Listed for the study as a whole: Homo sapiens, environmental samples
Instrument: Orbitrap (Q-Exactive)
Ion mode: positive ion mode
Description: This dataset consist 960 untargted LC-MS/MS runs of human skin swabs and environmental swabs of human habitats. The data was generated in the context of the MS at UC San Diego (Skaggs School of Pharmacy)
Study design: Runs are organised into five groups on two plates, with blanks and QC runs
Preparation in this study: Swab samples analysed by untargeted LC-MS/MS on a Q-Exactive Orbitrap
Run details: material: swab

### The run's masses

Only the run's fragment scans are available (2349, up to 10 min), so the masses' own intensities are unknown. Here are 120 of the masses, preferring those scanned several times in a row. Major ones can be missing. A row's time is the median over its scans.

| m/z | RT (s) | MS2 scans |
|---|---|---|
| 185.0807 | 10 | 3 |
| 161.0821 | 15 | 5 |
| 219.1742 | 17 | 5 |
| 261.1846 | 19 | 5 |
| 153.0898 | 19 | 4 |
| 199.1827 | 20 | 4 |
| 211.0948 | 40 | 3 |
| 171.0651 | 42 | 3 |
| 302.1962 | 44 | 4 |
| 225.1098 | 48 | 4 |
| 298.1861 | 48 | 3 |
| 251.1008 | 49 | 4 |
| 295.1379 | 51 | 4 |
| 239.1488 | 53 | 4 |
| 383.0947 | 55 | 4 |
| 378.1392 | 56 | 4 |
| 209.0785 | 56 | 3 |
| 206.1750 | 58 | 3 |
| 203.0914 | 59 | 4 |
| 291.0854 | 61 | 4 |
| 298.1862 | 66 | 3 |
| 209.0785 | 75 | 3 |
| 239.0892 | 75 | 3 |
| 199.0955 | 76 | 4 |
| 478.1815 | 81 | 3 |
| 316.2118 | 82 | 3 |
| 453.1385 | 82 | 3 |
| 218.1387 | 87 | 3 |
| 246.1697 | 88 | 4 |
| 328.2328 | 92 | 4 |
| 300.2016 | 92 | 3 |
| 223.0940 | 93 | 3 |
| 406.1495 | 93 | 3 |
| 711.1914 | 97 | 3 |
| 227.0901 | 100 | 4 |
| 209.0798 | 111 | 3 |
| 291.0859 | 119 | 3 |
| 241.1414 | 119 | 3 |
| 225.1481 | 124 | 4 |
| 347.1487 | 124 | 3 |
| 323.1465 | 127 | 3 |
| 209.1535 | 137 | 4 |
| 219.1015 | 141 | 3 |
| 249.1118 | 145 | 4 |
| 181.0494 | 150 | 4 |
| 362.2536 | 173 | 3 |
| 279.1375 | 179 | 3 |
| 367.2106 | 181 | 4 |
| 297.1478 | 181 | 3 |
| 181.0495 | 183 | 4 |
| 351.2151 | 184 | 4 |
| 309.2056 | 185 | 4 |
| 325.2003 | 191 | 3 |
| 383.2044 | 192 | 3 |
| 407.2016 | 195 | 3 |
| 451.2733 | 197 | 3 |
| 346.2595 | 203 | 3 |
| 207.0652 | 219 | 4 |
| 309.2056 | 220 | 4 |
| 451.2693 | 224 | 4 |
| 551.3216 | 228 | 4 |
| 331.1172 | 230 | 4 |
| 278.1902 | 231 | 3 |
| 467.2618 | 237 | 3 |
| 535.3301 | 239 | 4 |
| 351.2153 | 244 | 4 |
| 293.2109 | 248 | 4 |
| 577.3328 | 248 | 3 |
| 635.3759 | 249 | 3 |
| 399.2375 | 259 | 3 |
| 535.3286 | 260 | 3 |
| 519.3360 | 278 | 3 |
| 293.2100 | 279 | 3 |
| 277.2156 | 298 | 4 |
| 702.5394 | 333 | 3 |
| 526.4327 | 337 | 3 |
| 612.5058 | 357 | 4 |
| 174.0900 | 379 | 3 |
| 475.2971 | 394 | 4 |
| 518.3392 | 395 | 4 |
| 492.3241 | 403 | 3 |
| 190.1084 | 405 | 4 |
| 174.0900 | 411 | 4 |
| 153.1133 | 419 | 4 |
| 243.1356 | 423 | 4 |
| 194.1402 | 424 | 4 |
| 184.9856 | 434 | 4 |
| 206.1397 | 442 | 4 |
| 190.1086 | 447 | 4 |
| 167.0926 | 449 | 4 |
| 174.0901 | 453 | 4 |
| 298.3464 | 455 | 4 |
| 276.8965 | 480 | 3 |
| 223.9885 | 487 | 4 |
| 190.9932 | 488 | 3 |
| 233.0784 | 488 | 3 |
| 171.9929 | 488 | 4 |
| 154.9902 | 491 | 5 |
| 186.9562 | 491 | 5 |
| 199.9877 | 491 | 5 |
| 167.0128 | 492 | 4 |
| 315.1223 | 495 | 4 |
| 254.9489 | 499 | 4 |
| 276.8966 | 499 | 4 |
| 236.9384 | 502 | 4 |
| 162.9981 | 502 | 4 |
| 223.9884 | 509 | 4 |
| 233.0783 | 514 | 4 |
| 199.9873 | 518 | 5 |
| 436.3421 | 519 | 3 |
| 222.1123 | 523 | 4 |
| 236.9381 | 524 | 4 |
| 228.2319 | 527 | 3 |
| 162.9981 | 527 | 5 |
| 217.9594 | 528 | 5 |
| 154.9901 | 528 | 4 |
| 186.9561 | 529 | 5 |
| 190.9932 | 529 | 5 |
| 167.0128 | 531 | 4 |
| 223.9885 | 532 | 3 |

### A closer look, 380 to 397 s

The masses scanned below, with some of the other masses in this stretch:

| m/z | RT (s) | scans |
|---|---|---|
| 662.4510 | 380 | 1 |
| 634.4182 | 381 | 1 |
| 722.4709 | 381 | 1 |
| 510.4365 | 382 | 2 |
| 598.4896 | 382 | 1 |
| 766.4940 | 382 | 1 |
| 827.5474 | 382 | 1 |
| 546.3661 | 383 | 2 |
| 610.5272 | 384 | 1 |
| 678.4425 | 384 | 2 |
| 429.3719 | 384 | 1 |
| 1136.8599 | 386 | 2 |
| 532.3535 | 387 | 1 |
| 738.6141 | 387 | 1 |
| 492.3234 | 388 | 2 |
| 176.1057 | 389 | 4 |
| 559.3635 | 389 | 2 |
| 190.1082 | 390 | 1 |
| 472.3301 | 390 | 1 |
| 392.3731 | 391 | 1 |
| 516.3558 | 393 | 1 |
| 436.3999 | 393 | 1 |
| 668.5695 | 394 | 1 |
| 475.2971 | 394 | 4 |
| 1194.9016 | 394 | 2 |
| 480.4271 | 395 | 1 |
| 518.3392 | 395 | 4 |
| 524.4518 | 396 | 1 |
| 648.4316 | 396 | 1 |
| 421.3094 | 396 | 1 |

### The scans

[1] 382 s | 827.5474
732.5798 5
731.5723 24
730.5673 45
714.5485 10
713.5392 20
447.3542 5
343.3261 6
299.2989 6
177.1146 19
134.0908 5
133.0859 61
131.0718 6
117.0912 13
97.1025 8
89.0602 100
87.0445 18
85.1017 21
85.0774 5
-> By mass alone: 133.0859 C6H13O3+, 117.0912 C6H13O2+, 89.0602 C4H9O2+, 87.0445 C4H7O2+, 85.1017 C6H13+. Formula: undetermined. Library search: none.

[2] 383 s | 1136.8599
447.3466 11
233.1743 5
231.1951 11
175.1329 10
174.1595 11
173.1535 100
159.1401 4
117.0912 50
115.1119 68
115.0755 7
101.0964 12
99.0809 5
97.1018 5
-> By mass alone: 117.0912 C6H13O2+, 115.1119 C7H15O+, 115.0755 C6H11O2+, 101.0964 C6H13O+. Formula: undetermined. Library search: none.

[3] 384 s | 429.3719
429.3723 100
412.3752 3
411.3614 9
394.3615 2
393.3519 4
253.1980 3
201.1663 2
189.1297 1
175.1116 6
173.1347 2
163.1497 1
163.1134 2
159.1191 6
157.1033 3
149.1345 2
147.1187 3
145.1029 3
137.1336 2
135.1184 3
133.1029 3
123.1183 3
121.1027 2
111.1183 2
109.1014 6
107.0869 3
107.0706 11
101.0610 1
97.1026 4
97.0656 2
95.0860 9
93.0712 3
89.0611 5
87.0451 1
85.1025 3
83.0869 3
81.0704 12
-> Composition C29H49O2+; not identified further. This scan alone may not settle the call.

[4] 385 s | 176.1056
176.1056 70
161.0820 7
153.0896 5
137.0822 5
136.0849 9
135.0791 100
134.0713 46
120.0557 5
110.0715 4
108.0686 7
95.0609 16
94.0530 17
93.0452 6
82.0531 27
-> By mass alone: 134.0713 C7H8N3+. Formula: undetermined. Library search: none.

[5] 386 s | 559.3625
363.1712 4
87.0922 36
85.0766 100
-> Tentative composition C32H52N2O4P+. Another ion of the same compound would help confirm this. Confidence 0.52.
Peak assignments:
  85.0766: C4H9N2+
  87.0922: C4H11N2+
  363.1712: C20H28O4P+

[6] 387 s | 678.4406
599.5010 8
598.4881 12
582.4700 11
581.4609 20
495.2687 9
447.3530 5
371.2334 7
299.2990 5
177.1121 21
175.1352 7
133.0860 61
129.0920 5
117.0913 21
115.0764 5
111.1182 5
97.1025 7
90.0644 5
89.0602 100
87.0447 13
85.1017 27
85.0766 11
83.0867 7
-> Likely formula C31H64O12S ([M+NH4]+, ion C31H68NO12S+). Confidence 0.77.
Peak assignments:
  85.1017: C6H13+
  87.0447: C4H7O2+
  89.0602: C4H9O2+
  117.0913: C6H13O2+
  129.0920: C7H13O2+
  133.0860: C6H13O3+
  177.1121: C8H17O4+
  581.4609: C31H65O9+ (H3NO3S lost)
Structure candidates for C31H64O12S [M+NH4]+, most likely first:
  CCCCCCCCCCCCCCCOCCOCCOCCOCCOCCOCCOCCOCCOS(=O)(=O)O (in silico) 0.17
  none of these 0.83

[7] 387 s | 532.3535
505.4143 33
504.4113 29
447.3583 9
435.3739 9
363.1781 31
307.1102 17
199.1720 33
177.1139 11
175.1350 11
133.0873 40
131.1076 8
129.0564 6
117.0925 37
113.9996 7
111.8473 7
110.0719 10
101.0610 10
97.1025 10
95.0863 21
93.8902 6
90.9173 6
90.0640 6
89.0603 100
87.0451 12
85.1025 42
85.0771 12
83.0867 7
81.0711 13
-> Tentative composition C24H54NO9S+. This scan alone may not settle the call.

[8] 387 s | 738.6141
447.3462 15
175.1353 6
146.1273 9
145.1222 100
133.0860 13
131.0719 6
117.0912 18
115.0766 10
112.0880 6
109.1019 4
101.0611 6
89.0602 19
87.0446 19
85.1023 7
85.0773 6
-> By mass alone: 145.1222 C8H17O2+, 133.0860 C6H13O3+, 117.0912 C6H13O2+, 89.0602 C4H9O2+, 87.0446 C4H7O2+. Formula: undetermined. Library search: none.

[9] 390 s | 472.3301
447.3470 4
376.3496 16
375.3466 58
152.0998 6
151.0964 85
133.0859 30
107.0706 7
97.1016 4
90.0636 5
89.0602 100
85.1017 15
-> Tentatively 2-[2-(2-hexadecoxyethoxy)ethoxy]ethyl hydrogen sulfate, CCCCCCCCCCCCCCCCOCCOCCOCCOS(=O)(=O)O or a related isomer (C22H46O7S, [M+NH4]+). Confidence 0.65.
Peak assignments:
  85.1017: C6H13+
  89.0602: C4H9O2+
  97.1016: C7H13+
  107.0706: C4H11O3+
  133.0859: C6H13O3+
  151.0964: C6H15O4+
  375.3466: C22H47O4+ (H3NO3S lost)

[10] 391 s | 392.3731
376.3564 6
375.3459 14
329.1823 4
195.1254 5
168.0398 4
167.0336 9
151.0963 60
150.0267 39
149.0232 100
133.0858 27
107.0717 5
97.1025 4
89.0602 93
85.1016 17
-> Tentative composition C22H50NO4+. Confidence 0.70.
Peak assignments:
  85.1016: C6H13+
  151.0963: C6H15O4+
  375.3459: C22H47O4+ (NH3 lost)
Structure candidates for C22H46O4 [M+NH4]+, most likely first:
  2-[2-(2-hexadecoxyethoxy)ethoxy]ethanol, CCCCCCCCCCCCCCCCOCCOCCOCCO 0.41
  none of these 0.59

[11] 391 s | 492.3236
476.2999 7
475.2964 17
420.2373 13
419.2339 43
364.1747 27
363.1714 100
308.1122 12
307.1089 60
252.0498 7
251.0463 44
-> Tentatively bis(2,4-ditert-butylphenyl) hydrogen phosphate, CC(C)(C)c1ccc(OP(=O)(O)Oc2ccc(C(C)(C)C)cc2C(C)(C)C)c(C(C)(C)C)c1 (C28H43O4P, [M+NH4]+). Confidence 0.64. Class: Organic phosphoric acids and derivatives.
Peak assignments:
  251.0463: C12H12O4P+
  307.1089: C16H20O4P+
  363.1714: C20H28O4P+
  419.2339: C24H36O4P+ (C4H11N lost)
  475.2964: C28H44O4P+ (NH3 lost)
Structure candidates for C28H43O4P [M+NH4]+, most likely first:
  bis(2,4-ditert-butylphenyl) hydrogen phosphate, CC(C)(C)c1ccc(OP(=O)(O)Oc2ccc(C(C)(C)C)cc2C(C)(C)C)c(C(C)(C)C)c1 0.64
  bis(2,6-ditert-butylphenyl) hydrogen phosphate, CC(C)(C)c1cccc(C(C)(C)C)c1OP(=O)(O)Oc1c(C(C)(C)C)cccc1C(C)(C)C 0.04
  bis(3,5-ditert-butylphenyl) hydrogen phosphate, CC(C)(C)c1cc(OP(=O)(O)Oc2cc(C(C)(C)C)cc(C(C)(C)C)c2)cc(C(C)(C)C)c1 0.03
  none of these 0.29

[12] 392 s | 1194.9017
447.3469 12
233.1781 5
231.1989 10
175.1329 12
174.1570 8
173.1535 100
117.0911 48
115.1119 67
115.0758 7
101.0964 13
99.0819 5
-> By mass alone: 117.0911 C6H13O2+, 115.1119 C7H15O+, 115.0758 C6H11O2+, 101.0964 C6H13O+. Formula: undetermined. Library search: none.

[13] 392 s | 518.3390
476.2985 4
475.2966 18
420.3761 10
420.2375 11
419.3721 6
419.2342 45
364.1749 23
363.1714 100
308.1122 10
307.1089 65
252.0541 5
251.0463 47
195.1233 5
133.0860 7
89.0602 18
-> Tentative composition C30H49NO4P+. Confidence 0.70.
Peak assignments:
  251.0463: C12H12O4P+
  307.1089: C16H20O4P+
  363.1714: C20H28O4P+
  419.2342: C24H36O4P+ (C6H13N lost)
  475.2966: C28H44O4P+ (C2H5N lost)

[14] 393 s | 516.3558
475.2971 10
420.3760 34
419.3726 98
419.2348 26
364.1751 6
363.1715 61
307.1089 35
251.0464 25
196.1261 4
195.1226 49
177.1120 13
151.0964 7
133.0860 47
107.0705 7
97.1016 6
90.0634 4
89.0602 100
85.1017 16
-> Tentatively CCCCCCCCCCCCCCCCOCCOCCOCCOCCOS(=O)(=O)O or a related isomer (C24H50O8S, [M+NH4]+). Confidence 0.61.
Peak assignments:
  85.1017: C6H13+
  89.0602: C4H9O2+
  97.1016: C7H13+
  107.0705: C4H11O3+
  133.0860: C6H13O3+
  151.0964: C6H15O4+
  177.1120: C8H17O4+
  195.1226: C8H19O5+
  419.3726: C24H51O5+ (H3NO3S lost)

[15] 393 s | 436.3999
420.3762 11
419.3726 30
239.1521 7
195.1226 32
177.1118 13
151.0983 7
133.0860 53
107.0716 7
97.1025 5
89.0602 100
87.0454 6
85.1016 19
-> Likely 2-[2-[2-(2-hexadecoxyethoxy)ethoxy]ethoxy]ethanol, CCCCCCCCCCCCCCCCOCCOCCOCCOCCO or a close isomer (C24H50O5, [M+NH4]+). Confidence 0.72. Class: Organooxygen compounds.
Peak assignments:
  85.1016: C6H13+
  195.1226: C8H19O5+
  419.3726: C24H51O5+ (NH3 lost)

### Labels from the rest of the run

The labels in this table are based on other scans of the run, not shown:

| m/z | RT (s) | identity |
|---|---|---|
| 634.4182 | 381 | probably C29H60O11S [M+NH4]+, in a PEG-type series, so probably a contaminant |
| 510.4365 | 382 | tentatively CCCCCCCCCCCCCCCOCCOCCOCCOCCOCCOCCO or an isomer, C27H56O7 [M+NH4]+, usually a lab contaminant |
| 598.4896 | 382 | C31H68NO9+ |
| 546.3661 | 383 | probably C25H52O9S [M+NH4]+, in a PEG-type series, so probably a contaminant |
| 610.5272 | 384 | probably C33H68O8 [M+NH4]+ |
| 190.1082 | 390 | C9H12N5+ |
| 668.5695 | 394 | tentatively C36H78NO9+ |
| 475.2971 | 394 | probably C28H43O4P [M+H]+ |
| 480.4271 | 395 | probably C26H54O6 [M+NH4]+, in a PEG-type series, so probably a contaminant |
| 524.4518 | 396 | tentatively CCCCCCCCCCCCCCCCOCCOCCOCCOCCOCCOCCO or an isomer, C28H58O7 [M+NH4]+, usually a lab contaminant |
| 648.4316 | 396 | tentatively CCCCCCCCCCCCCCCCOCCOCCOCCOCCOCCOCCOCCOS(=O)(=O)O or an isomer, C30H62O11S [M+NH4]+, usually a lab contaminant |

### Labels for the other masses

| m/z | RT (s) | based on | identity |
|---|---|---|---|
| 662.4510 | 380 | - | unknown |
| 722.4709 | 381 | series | probably a PEG-type polymer or detergent, in a series with steps of C2H4O |
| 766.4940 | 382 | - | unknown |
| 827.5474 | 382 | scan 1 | unknown |
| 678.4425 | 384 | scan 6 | probably C31H64O12S [M+NH4]+, in a PEG-type series, so probably a contaminant |
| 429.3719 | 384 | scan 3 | probably C29H49O2+ |
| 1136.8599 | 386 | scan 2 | unknown |
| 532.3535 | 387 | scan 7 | tentatively C24H54NO9S+ |
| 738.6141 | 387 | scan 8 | unknown |
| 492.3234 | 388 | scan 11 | tentatively bis(2,4-ditert-butylphenyl) hydrogen phosphate, C28H43O4P [M+NH4]+, usually a lab contaminant |
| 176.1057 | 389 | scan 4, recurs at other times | unknown (perhaps background, or a peak's tail) |
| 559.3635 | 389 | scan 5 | tentatively C32H52N2O4P+ |
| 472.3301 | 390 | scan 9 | tentatively 2-[2-(2-hexadecoxyethoxy)ethoxy]ethyl hydrogen sulfate or an isomer, C22H46O7S [M+NH4]+, usually a lab contaminant |
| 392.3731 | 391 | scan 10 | tentatively C22H50NO4+, in a PEG-type series, so probably a contaminant |
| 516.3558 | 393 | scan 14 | tentatively CCCCCCCCCCCCCCCCOCCOCCOCCOCCOS(=O)(=O)O or an isomer, C24H50O8S [M+NH4]+, usually a lab contaminant |
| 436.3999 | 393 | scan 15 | likely 2-[2-[2-(2-hexadecoxyethoxy)ethoxy]ethoxy]ethanol or an isomer, C24H50O5 [M+NH4]+, usually a lab contaminant |
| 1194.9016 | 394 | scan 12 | unknown |
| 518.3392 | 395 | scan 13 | tentatively C30H49NO4P+ |
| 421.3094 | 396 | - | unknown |